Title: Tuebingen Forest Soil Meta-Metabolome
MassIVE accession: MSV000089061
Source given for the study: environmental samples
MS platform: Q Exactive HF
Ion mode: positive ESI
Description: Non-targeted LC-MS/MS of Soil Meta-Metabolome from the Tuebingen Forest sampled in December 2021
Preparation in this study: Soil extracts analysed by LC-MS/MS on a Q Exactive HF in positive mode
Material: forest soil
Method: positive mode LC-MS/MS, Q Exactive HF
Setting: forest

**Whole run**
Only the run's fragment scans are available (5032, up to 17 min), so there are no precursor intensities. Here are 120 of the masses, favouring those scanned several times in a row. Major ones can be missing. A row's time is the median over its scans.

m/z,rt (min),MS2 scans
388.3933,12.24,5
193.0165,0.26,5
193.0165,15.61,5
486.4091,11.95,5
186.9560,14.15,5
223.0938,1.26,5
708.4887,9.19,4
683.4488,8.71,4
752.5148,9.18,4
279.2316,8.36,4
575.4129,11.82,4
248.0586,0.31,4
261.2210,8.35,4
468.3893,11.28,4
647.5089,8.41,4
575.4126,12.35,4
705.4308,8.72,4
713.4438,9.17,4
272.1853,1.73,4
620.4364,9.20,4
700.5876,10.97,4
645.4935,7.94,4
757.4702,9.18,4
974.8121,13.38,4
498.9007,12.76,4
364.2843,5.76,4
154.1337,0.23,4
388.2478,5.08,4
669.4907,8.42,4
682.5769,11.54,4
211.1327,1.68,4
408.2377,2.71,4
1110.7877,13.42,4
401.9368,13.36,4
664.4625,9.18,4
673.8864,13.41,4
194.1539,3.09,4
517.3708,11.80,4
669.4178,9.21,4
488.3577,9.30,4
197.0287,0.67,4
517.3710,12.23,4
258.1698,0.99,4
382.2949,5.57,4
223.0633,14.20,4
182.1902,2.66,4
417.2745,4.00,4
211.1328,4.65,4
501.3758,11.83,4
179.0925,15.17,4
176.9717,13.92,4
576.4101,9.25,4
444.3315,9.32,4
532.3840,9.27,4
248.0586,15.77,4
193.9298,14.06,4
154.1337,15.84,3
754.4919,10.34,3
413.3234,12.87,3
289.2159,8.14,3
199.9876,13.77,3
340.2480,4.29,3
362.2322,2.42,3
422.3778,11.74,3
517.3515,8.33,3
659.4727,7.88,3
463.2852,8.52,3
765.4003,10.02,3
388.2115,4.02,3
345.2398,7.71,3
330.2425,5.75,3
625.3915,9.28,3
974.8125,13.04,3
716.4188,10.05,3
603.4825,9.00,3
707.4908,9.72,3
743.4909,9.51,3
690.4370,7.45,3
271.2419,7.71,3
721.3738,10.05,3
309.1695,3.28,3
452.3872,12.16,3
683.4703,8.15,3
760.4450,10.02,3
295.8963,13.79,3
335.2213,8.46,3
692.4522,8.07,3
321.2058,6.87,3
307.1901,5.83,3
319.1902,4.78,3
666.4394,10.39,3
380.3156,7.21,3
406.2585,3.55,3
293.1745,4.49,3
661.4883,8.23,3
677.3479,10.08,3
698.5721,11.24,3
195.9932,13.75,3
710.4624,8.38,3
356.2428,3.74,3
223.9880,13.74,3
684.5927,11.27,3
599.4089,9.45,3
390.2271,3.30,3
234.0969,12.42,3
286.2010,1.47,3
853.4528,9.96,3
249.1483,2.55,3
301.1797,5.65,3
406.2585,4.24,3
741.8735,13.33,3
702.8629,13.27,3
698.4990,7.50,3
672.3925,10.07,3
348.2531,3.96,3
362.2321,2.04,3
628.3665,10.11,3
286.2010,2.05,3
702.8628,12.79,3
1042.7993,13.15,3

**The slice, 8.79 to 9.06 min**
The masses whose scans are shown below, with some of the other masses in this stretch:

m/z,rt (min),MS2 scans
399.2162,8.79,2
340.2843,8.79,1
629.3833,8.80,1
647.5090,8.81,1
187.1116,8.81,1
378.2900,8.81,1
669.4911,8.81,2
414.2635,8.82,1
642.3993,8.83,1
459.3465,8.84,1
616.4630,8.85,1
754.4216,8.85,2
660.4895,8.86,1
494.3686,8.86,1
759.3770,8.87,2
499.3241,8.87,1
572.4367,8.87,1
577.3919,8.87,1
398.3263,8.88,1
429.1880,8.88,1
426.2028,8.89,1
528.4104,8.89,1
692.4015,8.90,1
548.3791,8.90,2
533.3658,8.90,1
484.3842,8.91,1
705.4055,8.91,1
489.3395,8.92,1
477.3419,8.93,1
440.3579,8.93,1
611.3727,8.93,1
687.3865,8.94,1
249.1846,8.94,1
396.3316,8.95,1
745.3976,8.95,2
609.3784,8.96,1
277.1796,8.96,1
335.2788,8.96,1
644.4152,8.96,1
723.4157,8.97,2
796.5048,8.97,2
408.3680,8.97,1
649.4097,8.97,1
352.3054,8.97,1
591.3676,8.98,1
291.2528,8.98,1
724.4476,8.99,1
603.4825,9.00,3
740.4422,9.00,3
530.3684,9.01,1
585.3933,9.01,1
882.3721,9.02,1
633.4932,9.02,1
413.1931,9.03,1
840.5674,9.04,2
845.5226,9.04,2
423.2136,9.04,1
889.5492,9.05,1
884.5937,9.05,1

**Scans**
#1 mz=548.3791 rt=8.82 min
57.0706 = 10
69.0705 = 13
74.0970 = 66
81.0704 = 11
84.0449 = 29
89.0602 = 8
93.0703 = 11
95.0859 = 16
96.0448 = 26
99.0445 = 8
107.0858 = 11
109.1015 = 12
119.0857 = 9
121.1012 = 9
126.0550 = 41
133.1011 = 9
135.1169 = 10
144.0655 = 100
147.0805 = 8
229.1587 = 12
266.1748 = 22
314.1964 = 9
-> Likely formula C28H53NO9 ([M+H]+, ion C28H54NO9+).
Annotated peaks:
- 57.0706 C4H9+
- 69.0705 C5H9+
- 74.0970 C4H12N+
- 81.0704 C6H9+
- 84.0449 C4H6NO+
- 89.0602 C4H9O2+
- 93.0703 C7H9+
- 95.0859 C7H11+
- 96.0448 C5H6NO+
- 99.0445 C5H7O2+
- 107.0858 C8H11+
- 109.1015 C8H13+
- 119.0857 C9H11+
- 126.0550 C6H8NO2+
- 144.0655 C6H10NO3+
- 229.1587 C16H21O+
- 266.1748 C15H24NO3+
- 314.1964 C16H28NO5+

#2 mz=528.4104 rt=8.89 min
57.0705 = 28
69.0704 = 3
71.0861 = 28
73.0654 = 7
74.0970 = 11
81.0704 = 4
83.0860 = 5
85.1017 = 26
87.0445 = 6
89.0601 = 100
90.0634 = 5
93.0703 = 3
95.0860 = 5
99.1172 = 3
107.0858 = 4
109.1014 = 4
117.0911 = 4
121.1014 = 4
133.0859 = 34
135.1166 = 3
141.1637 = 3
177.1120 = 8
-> [M+NH4]+ of C26H54O9; a weak lead is CCCCCCCCCCOCCOCCOCCOCCOCCOCCOCCOCCO or something close to it.
Annotated peaks:
- 57.0705 C4H9+
- 71.0861 C5H11+
- 73.0654 C4H9O+
- 81.0704 C6H9+
- 83.0860 C6H11+
- 85.1017 C6H13+
- 87.0445 C4H7O2+
- 89.0601 C4H9O2+
- 95.0860 C7H11+
- 177.1120 C8H17O4+

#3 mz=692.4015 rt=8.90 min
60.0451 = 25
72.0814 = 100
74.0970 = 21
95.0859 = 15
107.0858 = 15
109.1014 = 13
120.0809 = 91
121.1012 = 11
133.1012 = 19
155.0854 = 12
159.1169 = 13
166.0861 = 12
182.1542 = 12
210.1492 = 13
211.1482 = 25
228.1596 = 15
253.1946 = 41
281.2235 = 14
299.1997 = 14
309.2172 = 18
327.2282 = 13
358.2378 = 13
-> By mass alone: 155.0854 C12H11+, 120.0809 C8H10N+, 109.1014 C8H13+, 107.0858 C8H11+, 95.0859 C7H11+, 74.0970 C4H12N+.

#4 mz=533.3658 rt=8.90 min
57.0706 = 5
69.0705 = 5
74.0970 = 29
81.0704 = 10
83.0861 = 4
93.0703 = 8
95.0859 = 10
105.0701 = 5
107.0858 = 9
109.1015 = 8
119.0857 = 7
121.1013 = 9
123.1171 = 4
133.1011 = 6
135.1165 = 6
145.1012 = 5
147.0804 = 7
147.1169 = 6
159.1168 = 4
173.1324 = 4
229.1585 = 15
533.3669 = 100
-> Comes out with scan 2, and together they fit one molecule, C26H54O9, as [M+NH4]+ there and [M+Na]+ here. That would make the ion C26H54NaO9+.
Annotated peaks:
- 57.0706 C4H9+
- 69.0705 C5H9+
- 81.0704 C6H9+
- 83.0861 C6H11+
- 93.0703 C7H9+
- 95.0859 C7H11+
- 105.0701 C8H9+
- 107.0858 C8H11+
- 109.1015 C8H13+
- 119.0857 C9H11+
- 229.1585 C16H21O+
- 533.3669 C26H54NaO9+ (precursor)

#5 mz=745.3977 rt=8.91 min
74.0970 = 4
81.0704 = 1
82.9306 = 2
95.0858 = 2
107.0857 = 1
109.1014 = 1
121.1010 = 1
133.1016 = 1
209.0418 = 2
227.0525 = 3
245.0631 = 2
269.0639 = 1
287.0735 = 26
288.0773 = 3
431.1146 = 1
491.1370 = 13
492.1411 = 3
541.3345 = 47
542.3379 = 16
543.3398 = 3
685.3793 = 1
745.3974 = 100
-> Likely formula C35H62O15 ([M+Na]+, ion C35H62NaO15+).
Annotated peaks:
- 209.0418 C8H10NaO5+
- 227.0525 C8H12NaO6+
- 287.0735 C10H16NaO8+
- 491.1370 C18H28NaO14+
- 541.3345 C27H50NaO9+
- 745.3974 C35H62NaO15+ (precursor)

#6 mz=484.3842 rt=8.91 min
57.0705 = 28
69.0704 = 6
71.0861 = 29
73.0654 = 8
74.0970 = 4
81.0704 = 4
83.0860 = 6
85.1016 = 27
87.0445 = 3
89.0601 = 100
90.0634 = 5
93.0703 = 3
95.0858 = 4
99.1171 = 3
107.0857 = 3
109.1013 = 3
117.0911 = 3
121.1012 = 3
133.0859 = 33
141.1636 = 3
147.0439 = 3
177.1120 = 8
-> Likely formula C24H50O8 ([M+NH4]+, ion C24H54NO8+).
Annotated peaks:
- 57.0705 C4H9+
- 69.0704 C5H9+
- 71.0861 C5H11+
- 73.0654 C4H9O+
- 83.0860 C6H11+
- 85.1016 C6H13+
- 89.0601 C4H9O2+
- 95.0858 C7H11+
- 177.1120 C8H17O4+
Candidates for C24H50O8 [M+NH4]+, with the chance of each:
- CCCCCCCCCCOCCOCCOCCOCCOCCOCCOCCO, p=0.44
- not listed, p=0.56

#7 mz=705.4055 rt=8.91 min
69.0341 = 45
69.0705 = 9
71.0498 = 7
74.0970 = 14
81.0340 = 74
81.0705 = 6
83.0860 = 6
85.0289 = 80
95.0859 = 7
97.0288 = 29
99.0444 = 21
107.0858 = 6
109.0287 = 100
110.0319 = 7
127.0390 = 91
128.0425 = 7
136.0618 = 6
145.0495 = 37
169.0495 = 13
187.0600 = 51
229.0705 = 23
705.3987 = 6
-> By mass alone: 169.0495 C8H9O4+, 145.0495 C6H9O4+, 136.0618 C5H6N5+, 127.0390 C6H7O3+, 109.0287 C6H5O2+, 107.0858 C8H11+, 99.0444 C5H7O2+, 97.0288 C5H5O2+, 95.0859 C7H11+, 85.0289 C4H5O2+, 83.0860 C6H11+, 81.0705 C6H9+, 81.0340 C5H5O+.

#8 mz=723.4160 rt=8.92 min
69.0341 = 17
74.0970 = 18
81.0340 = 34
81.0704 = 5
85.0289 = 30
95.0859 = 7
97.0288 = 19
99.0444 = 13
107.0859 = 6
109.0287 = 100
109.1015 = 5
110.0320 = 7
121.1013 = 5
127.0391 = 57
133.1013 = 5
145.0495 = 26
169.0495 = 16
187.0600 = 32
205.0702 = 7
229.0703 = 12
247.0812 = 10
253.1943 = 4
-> Appears at about the same time as scan 5, and together they fit one molecule, C35H62O15, as [M+Na]+ there and [M+H]+ here. The ion is then C35H63O15+.
Annotated peaks:
- 69.0341 C4H5O+
- 81.0340 C5H5O+
- 81.0704 C6H9+
- 85.0289 C4H5O2+
- 95.0859 C7H11+
- 97.0288 C5H5O2+
- 99.0444 C5H7O2+
- 107.0859 C8H11+
- 109.0287 C6H5O2+
- 109.1015 C8H13+
- 127.0391 C6H7O3+
- 145.0495 C6H9O4+
- 169.0495 C8H9O4+
- 187.0600 C8H11O5+
- 205.0702 C8H13O6+
- 229.0703 C10H13O6+
- 247.0812 C10H15O7+

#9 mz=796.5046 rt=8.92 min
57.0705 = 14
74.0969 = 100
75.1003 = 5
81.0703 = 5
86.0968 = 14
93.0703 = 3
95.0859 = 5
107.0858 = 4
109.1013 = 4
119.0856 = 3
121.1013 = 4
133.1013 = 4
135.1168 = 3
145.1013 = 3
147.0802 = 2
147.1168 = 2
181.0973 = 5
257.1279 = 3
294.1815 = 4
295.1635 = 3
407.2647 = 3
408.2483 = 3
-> By mass alone: 86.0968 C5H12N+, 74.0969 C4H12N+.

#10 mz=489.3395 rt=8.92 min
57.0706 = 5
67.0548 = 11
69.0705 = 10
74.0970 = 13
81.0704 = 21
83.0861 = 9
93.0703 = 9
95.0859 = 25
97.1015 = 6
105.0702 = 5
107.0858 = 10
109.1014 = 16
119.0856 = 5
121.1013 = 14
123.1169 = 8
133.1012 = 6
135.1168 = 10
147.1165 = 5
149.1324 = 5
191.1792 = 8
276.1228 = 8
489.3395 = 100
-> Comes out with scan 6, and together they fit one molecule, C24H50O8, as [M+NH4]+ there and [M+Na]+ here. The ion is then C24H50NaO8+.
Annotated peaks:
- 57.0706 C4H9+
- 67.0548 C5H7+
- 69.0705 C5H9+
- 81.0704 C6H9+
- 83.0861 C6H11+
- 93.0703 C7H9+
- 95.0859 C7H11+
- 97.1015 C7H13+
- 105.0702 C8H9+
- 107.0858 C8H11+
- 109.1014 C8H13+
- 119.0856 C9H11+
- 149.1324 C11H17+
- 191.1792 C14H23+
- 489.3395 C24H50NaO8+ (precursor)

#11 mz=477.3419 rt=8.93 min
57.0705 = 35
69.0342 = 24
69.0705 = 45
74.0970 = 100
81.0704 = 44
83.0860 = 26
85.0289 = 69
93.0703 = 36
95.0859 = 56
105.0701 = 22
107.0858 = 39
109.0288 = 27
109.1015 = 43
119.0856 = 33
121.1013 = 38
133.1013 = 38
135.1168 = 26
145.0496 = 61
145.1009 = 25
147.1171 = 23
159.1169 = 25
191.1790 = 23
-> Ion formula probably C25H49O8+. Another ion of the same compound would help confirm this.
Annotated peaks:
- 57.0705 C4H9+
- 69.0342 C4H5O+
- 69.0705 C5H9+
- 81.0704 C6H9+
- 83.0860 C6H11+
- 85.0289 C4H5O2+
- 93.0703 C7H9+
- 95.0859 C7H11+
- 105.0701 C8H9+
- 107.0858 C8H11+
- 109.0288 C6H5O2+
- 109.1015 C8H13+
- 119.0856 C9H11+
- 145.0496 C6H9O4+
- 191.1790 C14H23+

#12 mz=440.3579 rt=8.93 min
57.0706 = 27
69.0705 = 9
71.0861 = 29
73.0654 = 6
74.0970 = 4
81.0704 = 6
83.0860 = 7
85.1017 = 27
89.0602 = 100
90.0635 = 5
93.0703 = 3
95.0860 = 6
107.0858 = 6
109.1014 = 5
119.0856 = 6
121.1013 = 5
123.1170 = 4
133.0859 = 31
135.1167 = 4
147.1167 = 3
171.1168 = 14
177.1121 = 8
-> [M+NH4]+ of C22H46O7; a weak lead is CCCCCCCCCCOCCOCCOCCOCCOCCOCCO or something close to it.
Annotated peaks:
- 57.0706 C4H9+
- 69.0705 C5H9+
- 71.0861 C5H11+
- 73.0654 C4H9O+
- 81.0704 C6H9+
- 83.0860 C6H11+
- 85.1017 C6H13+
- 89.0602 C4H9O2+
- 95.0860 C7H11+
- 107.0858 C8H11+
- 109.1014 C8H13+
- 119.0856 C9H11+
- 177.1121 C8H17O4+

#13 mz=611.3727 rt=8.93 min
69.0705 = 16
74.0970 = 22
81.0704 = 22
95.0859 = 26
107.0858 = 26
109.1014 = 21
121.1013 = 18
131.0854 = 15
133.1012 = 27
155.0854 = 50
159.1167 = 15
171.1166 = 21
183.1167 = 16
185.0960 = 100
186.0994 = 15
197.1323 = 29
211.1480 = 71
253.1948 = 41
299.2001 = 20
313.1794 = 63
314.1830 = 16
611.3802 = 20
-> By mass alone: 155.0854 C12H11+, 109.1014 C8H13+, 107.0858 C8H11+, 95.0859 C7H11+, 81.0704 C6H9+, 74.0970 C4H12N+.

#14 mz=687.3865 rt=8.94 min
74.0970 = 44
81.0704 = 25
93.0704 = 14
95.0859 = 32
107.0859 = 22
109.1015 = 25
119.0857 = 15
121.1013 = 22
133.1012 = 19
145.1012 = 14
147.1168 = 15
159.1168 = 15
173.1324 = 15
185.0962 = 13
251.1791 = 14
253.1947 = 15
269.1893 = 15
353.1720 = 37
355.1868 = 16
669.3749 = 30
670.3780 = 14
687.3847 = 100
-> By mass alone: 119.0857 C9H11+, 109.1015 C8H13+, 107.0859 C8H11+, 95.0859 C7H11+, 93.0704 C7H9+, 81.0704 C6H9+, 74.0970 C4H12N+.

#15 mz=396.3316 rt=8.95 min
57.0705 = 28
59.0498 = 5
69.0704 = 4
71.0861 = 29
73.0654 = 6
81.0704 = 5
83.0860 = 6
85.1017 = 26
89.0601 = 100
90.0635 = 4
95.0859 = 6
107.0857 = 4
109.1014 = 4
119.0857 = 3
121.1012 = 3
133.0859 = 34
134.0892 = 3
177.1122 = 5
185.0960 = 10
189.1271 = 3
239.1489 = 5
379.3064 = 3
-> [M+NH4]+ of C20H42O6; a weak lead is 2-[2-[2-[2-(2-decoxyethoxy)ethoxy]ethoxy]ethoxy]ethanol, CCCCCCCCCCOCCOCCOCCOCCOCCO or something close to it.
Annotated peaks:
- 57.0705 C4H9+
- 59.0498 C3H7O+
- 71.0861 C5H11+
- 73.0654 C4H9O+
- 81.0704 C6H9+
- 83.0860 C6H11+
- 85.1017 C6H13+
- 89.0601 C4H9O2+
- 95.0859 C7H11+
- 109.1014 C8H13+
- 177.1122 C8H17O4+
- 239.1489 C10H23O6+ (loss of C10H23N)
Candidates for C20H42O6 [M+NH4]+, with the chance of each:
- 2-[2-[2-[2-(2-decoxyethoxy)ethoxy]ethoxy]ethoxy]ethanol, CCCCCCCCCCOCCOCCOCCOCCOCCO, p=0.34
- not listed, p=0.66

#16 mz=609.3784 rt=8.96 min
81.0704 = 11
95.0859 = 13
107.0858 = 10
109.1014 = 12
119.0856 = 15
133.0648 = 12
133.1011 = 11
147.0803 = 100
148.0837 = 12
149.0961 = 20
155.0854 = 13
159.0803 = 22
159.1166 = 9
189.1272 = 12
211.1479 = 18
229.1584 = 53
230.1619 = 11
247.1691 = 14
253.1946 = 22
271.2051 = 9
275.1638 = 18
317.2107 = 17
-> Ranked ion formulas (unconfirmed): C37H53O7+, score 0.80. Top candidate: [M+H]+ of C37H52O7. Assuming C37H53O7+: peaks explained: 317.2107 C20H29O3+, 275.1638 C17H23O3+, 271.2051 C19H27O+, 253.1946 C19H25+, 247.1691 C16H23O2+, 229.1584 C16H21O+, 211.1479 C16H19+, 189.1272 C13H17O+, 159.0803 C11H11O+, 155.0854 C12H11+, 133.0648 C9H9O+, 119.0856 C9H11+, 109.1014 C8H13+, 107.0858 C8H11+, 95.0859 C7H11+, 81.0704 C6H9+.

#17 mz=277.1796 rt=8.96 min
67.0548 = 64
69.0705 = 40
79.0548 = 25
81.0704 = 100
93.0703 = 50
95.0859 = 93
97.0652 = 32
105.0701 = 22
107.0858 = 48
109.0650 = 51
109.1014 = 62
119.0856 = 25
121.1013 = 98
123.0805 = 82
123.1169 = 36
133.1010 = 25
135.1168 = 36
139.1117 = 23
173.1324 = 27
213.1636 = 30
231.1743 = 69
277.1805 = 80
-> The ion is C17H25O3+.
Annotated peaks:
- 67.0548 C5H7+
- 69.0705 C5H9+
- 79.0548 C6H7+ (loss of C11H18O3)
- 81.0704 C6H9+ (loss of C11H16O3)
- 93.0703 C7H9+ (loss of C10H16O3)
- 95.0859 C7H11+ (loss of C10H14O3)
- 97.0652 C6H9O+ (loss of C11H16O2)
- 105.0701 C8H9+ (loss of C9H16O3)
- 107.0858 C8H11+ (loss of C9H14O3)
- 109.0650 C7H9O+ (loss of C10H16O2)
- 109.1014 C8H13+ (loss of C9H12O3)
- 119.0856 C9H11+ (loss of C8H14O3)
- 123.0805 C8H11O+ (loss of C9H14O2)
- 139.1117 C9H15O+ (loss of C8H10O2)
- 213.1636 C16H21+ (loss of CH2O2 + H2O)
- 231.1743 C16H23O+ (loss of CH2O2)
- 277.1805 C17H25O3+ (precursor)

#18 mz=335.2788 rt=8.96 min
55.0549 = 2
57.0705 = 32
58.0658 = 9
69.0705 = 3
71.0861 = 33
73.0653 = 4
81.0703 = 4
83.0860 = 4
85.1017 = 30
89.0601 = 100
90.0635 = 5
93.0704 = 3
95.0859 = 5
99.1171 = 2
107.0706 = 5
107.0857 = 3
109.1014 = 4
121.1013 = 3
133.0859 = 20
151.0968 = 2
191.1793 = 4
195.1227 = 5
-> [M+H]+ of C18H38O5; a weak lead is 2-[2-[2-(2-decoxyethoxy)ethoxy]ethoxy]ethanol, CCCCCCCCCCOCCOCCOCCOCCO or something close to it. Class: Organooxygen compounds.
Annotated peaks:
- 57.0705 C4H9+
- 71.0861 C5H11+
- 83.0860 C6H11+
- 85.1017 C6H13+
- 95.0859 C7H11+
- 107.0706 C4H11O3+
- 195.1227 C8H19O5+ (loss of C10H20)

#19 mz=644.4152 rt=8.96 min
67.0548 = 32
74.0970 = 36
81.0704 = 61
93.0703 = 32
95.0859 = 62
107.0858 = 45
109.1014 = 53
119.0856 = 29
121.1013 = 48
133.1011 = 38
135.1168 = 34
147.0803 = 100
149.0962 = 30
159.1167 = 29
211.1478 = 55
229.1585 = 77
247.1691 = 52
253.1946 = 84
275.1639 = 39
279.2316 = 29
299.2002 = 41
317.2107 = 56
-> By mass alone: 119.0856 C9H11+, 109.1014 C8H13+, 107.0858 C8H11+, 95.0859 C7H11+, 93.0703 C7H9+, 81.0704 C6H9+, 74.0970 C4H12N+.

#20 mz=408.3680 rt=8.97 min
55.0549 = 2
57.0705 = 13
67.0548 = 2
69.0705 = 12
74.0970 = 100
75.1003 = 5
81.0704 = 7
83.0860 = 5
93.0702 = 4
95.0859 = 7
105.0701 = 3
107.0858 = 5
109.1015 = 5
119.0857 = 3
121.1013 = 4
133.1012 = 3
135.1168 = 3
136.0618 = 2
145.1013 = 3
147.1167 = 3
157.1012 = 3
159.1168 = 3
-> Ion formula probably C22H50NO5+. This spectrum alone may not be enough to confirm it.
Annotated peaks:
- 57.0705 C4H9+
- 69.0705 C5H9+
- 81.0704 C6H9+
- 83.0860 C6H11+
- 95.0859 C7H11+
- 107.0858 C8H11+
- 109.1015 C8H13+

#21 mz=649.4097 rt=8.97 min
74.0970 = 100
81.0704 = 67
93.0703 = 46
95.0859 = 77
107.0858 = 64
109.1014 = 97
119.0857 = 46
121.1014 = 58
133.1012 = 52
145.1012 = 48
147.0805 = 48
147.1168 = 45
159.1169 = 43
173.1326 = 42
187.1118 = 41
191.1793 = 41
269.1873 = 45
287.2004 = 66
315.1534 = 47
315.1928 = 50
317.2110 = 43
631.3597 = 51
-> By mass alone: 119.0857 C9H11+, 109.1014 C8H13+, 107.0858 C8H11+, 95.0859 C7H11+, 93.0703 C7H9+, 81.0704 C6H9+.

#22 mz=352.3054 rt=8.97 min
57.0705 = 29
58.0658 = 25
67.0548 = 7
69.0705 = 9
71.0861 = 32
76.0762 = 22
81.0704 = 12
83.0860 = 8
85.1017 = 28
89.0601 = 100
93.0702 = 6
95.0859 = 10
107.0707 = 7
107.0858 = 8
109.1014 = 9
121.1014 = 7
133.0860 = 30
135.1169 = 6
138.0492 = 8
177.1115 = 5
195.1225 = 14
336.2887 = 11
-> Appears at about the same time as scan 18, and together they fit one molecule, C18H38O5, as [M+H]+ there and [M+NH4]+ here. That would make the ion C18H42NO5+.
Annotated peaks:
- 57.0705 C4H9+
- 67.0548 C5H7+
- 69.0705 C5H9+
- 71.0861 C5H11+
- 81.0704 C6H9+
- 83.0860 C6H11+
- 85.1017 C6H13+
- 93.0702 C7H9+
- 95.0859 C7H11+
- 107.0707 C4H11O3+
- 107.0858 C8H11+
- 109.1014 C8H13+
- 195.1225 C8H19O5+ (loss of C10H23N)

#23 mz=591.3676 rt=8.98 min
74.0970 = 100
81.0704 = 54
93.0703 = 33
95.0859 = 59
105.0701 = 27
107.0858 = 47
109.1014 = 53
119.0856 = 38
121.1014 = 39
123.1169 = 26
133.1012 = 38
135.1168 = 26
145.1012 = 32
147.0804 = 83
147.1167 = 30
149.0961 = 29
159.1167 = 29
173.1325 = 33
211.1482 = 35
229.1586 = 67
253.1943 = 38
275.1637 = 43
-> By mass alone: 119.0856 C9H11+, 109.1014 C8H13+, 107.0858 C8H11+, 105.0701 C8H9+, 95.0859 C7H11+, 93.0703 C7H9+, 81.0704 C6H9+, 74.0970 C4H12N+.

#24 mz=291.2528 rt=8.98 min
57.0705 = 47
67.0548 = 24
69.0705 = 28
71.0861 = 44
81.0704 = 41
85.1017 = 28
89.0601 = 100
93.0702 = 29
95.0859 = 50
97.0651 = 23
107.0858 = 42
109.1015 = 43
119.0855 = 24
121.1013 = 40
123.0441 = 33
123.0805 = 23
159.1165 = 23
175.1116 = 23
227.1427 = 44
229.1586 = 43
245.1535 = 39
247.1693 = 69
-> Ion formula probably C16H35O4+.
Annotated peaks:
- 57.0705 C4H9+
- 67.0548 C5H7+
- 69.0705 C5H9+
- 71.0861 C5H11+
- 81.0704 C6H9+
- 85.1017 C6H13+
- 93.0702 C7H9+
- 95.0859 C7H11+
- 97.0651 C6H9O+
- 107.0858 C8H11+
- 109.1015 C8H13+
- 119.0855 C9H11+
- 123.0805 C8H11O+

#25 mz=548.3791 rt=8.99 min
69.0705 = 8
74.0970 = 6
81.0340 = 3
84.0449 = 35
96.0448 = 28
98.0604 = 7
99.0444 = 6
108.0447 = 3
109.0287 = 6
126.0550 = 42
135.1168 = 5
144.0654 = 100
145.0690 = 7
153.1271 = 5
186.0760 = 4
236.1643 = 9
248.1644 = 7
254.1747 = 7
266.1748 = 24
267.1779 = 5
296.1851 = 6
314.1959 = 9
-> Likely formula C28H53NO9 ([M+H]+, ion C28H54NO9+).
Annotated peaks:
- 69.0705 C5H9+
- 74.0970 C4H12N+
- 84.0449 C4H6NO+
- 96.0448 C5H6NO+
- 98.0604 C5H8NO+
- 99.0444 C5H7O2+
- 109.0287 C6H5O2+
- 126.0550 C6H8NO2+
- 144.0654 C6H10NO3+
- 153.1271 C10H17O+
- 236.1643 C14H22NO2+
- 248.1644 C15H22NO2+
- 254.1747 C14H24NO3+
- 266.1748 C15H24NO3+
- 296.1851 C16H26NO4+
- 314.1959 C16H28NO5+

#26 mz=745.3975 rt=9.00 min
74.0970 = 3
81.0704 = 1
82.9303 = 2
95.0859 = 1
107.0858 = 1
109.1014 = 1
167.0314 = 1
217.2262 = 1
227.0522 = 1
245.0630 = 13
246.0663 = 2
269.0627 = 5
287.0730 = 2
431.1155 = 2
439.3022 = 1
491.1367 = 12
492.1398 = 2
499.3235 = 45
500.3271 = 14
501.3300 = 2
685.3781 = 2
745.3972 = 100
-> Likely formula C35H62O15 ([M+Na]+, ion C35H62NaO15+). A better scan would help confirm this.
Annotated peaks:
- 245.0630 C8H14NaO7+
- 269.0627 C10H14NaO7+
- 431.1155 C16H24NaO12+
- 491.1367 C18H28NaO14+
- 499.3235 C25H48NaO8+
- 745.3972 C35H62NaO15+ (precursor)

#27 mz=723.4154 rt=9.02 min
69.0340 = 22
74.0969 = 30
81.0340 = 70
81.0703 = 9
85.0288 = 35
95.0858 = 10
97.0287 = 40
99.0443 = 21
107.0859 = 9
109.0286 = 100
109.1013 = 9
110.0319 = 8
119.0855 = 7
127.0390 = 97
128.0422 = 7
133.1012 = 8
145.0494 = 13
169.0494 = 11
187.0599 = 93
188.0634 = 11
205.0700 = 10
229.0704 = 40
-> Elutes with scan 5, and the two masses fit one molecule, C35H62O15, as [M+Na]+ there and [M+H]+ here. So this ion is probably C35H63O15+.
Annotated peaks:
- 69.0340 C4H5O+
- 81.0340 C5H5O+
- 81.0703 C6H9+
- 85.0288 C4H5O2+
- 95.0858 C7H11+
- 97.0287 C5H5O2+
- 99.0443 C5H7O2+
- 107.0859 C8H11+
- 109.0286 C6H5O2+
- 109.1013 C8H13+
- 119.0855 C9H11+
- 127.0390 C6H7O3+
- 145.0494 C6H9O4+
- 169.0494 C8H9O4+
- 187.0599 C8H11O5+
- 205.0700 C8H13O6+
- 229.0704 C10H13O6+

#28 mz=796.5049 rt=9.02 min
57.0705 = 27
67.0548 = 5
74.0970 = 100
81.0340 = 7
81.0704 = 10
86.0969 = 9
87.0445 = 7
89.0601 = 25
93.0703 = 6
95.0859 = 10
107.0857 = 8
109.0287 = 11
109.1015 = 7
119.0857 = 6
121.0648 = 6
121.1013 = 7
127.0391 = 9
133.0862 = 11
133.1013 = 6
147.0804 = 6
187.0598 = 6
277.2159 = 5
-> By mass alone: 127.0391 C6H7O3+, 121.0648 C8H9O+, 119.0857 C9H11+, 109.1015 C8H13+, 109.0287 C6H5O2+, 107.0857 C8H11+, 95.0859 C7H11+, 93.0703 C7H9+, 89.0601 C4H9O2+, 87.0445 C4H7O2+, 86.0969 C5H12N+, 81.0704 C6H9+, 81.0340 C5H5O+, 74.0970 C4H12N+.

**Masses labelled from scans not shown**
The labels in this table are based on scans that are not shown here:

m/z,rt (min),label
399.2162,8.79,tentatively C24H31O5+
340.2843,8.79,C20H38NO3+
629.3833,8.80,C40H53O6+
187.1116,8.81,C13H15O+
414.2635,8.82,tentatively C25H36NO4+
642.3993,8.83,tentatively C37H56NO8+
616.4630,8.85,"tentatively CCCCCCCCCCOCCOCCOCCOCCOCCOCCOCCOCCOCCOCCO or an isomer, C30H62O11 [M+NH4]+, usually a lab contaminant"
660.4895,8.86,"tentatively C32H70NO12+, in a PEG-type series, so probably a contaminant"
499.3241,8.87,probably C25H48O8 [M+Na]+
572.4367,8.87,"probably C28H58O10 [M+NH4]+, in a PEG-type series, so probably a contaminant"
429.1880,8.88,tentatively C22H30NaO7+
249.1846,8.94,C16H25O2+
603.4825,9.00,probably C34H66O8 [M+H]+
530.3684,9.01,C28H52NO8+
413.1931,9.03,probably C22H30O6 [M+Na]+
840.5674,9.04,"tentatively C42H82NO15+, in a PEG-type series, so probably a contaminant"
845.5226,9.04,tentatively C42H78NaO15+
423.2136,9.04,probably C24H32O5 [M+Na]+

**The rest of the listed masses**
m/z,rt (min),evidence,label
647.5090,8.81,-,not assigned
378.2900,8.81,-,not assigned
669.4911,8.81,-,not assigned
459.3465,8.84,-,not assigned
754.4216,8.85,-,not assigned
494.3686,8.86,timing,probably [M+NH4]+ of the molecule that gives 499.3241 (C25H48O8)
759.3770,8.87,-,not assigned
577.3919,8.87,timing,"probably [M+Na]+ of the molecule that gives 572.4367 (C28H58O10), in a PEG-type series, so probably a contaminant"
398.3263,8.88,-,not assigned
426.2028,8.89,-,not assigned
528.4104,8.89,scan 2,"tentatively CCCCCCCCCCOCCOCCOCCOCCOCCOCCOCCOCCO or an isomer, C26H54O9 [M+NH4]+, usually a lab contaminant"
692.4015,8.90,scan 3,not assigned
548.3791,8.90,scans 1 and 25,probably C28H53NO9 [M+H]+
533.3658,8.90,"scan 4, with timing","probably [M+Na]+ of the molecule that gives 528.4104 (tentatively CCCCCCCCCCOCCOCCOCCOCCOCCOCCOCCOCCO or an isomer), usually a lab contaminant"
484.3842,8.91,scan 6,"probably C24H50O8 [M+NH4]+, in a PEG-type series, so probably a contaminant"
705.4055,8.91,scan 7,not assigned
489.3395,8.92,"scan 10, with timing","probably [M+Na]+ of the molecule that gives 484.3842 (C24H50O8), in a PEG-type series, so probably a contaminant"
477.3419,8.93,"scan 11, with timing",probably [M+H]+ of the molecule that gives 499.3241 (C25H48O8)
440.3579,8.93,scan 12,"tentatively CCCCCCCCCCOCCOCCOCCOCCOCCOCCO or an isomer, C22H46O7 [M+NH4]+, usually a lab contaminant"
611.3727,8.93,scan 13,not assigned
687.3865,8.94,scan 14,not assigned
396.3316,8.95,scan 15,"tentatively 2-[2-[2-[2-(2-decoxyethoxy)ethoxy]ethoxy]ethoxy]ethanol or an isomer, C20H42O6 [M+NH4]+, usually a lab contaminant"
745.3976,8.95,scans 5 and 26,probably C35H62O15 [M+Na]+
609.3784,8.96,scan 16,not assigned
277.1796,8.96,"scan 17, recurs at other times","C17H25O3+ (perhaps background, or a peak's tail)"
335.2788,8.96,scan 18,"tentatively 2-[2-[2-(2-decoxyethoxy)ethoxy]ethoxy]ethanol or an isomer, C18H38O5 [M+H]+, usually a lab contaminant"
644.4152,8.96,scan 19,not assigned
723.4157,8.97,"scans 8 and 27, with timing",probably [M+H]+ of the molecule that gives 745.3976 (C35H62O15)
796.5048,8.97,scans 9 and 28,not assigned
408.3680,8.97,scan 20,tentatively C22H50NO5+
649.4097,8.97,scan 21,not assigned
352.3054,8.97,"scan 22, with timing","probably [M+NH4]+ of the molecule that gives 335.2788 (C18H38O5), usually a lab contaminant"
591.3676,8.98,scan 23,not assigned
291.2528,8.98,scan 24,tentatively C16H35O4+
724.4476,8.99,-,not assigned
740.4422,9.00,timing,probably [M+NH4]+ of the molecule that gives 745.3976 (C35H62O15)
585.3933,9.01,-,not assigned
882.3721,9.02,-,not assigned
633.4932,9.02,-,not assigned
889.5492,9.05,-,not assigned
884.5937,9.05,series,"likely an ethoxylated polymer, one of a series 44.026 Da apart in neutral mass"

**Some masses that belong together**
- At 8.87 min, 3 masses probably come from one molecule, C25H48O8: 499.3241 [M+Na]+, 477.3419 [M+H]+ and 494.3686 [M+NH4]+.
- At 8.87 min, 2 masses probably come from one molecule, C28H58O10, in a PEG-type series, so probably a contaminant: 572.4367 [M+NH4]+ and 577.3919 [M+Na]+.
- At 8.89 min, 2 masses probably come from one molecule, tentatively CCCCCCCCCCOCCOCCOCCOCCOCCOCCOCCOCCO or an isomer (C26H54O9), usually a lab contaminant: 528.4104 [M+NH4]+ and 533.3658 [M+Na]+.
- At 8.91 min, 2 masses probably come from one molecule, C24H50O8, in a PEG-type series, so probably a contaminant: 484.3842 [M+NH4]+ and 489.3395 [M+Na]+.
- At 8.95 min, 3 masses probably come from one molecule, C35H62O15: 745.3976 [M+Na]+, 723.4157 [M+H]+ and 740.4422 [M+NH4]+.
- At 8.96 min, 2 masses probably come from one molecule, tentatively 2-[2-[2-(2-decoxyethoxy)ethoxy]ethoxy]ethanol or an isomer (C18H38O5), usually a lab contaminant: 335.2788 [M+H]+ and 352.3054 [M+NH4]+.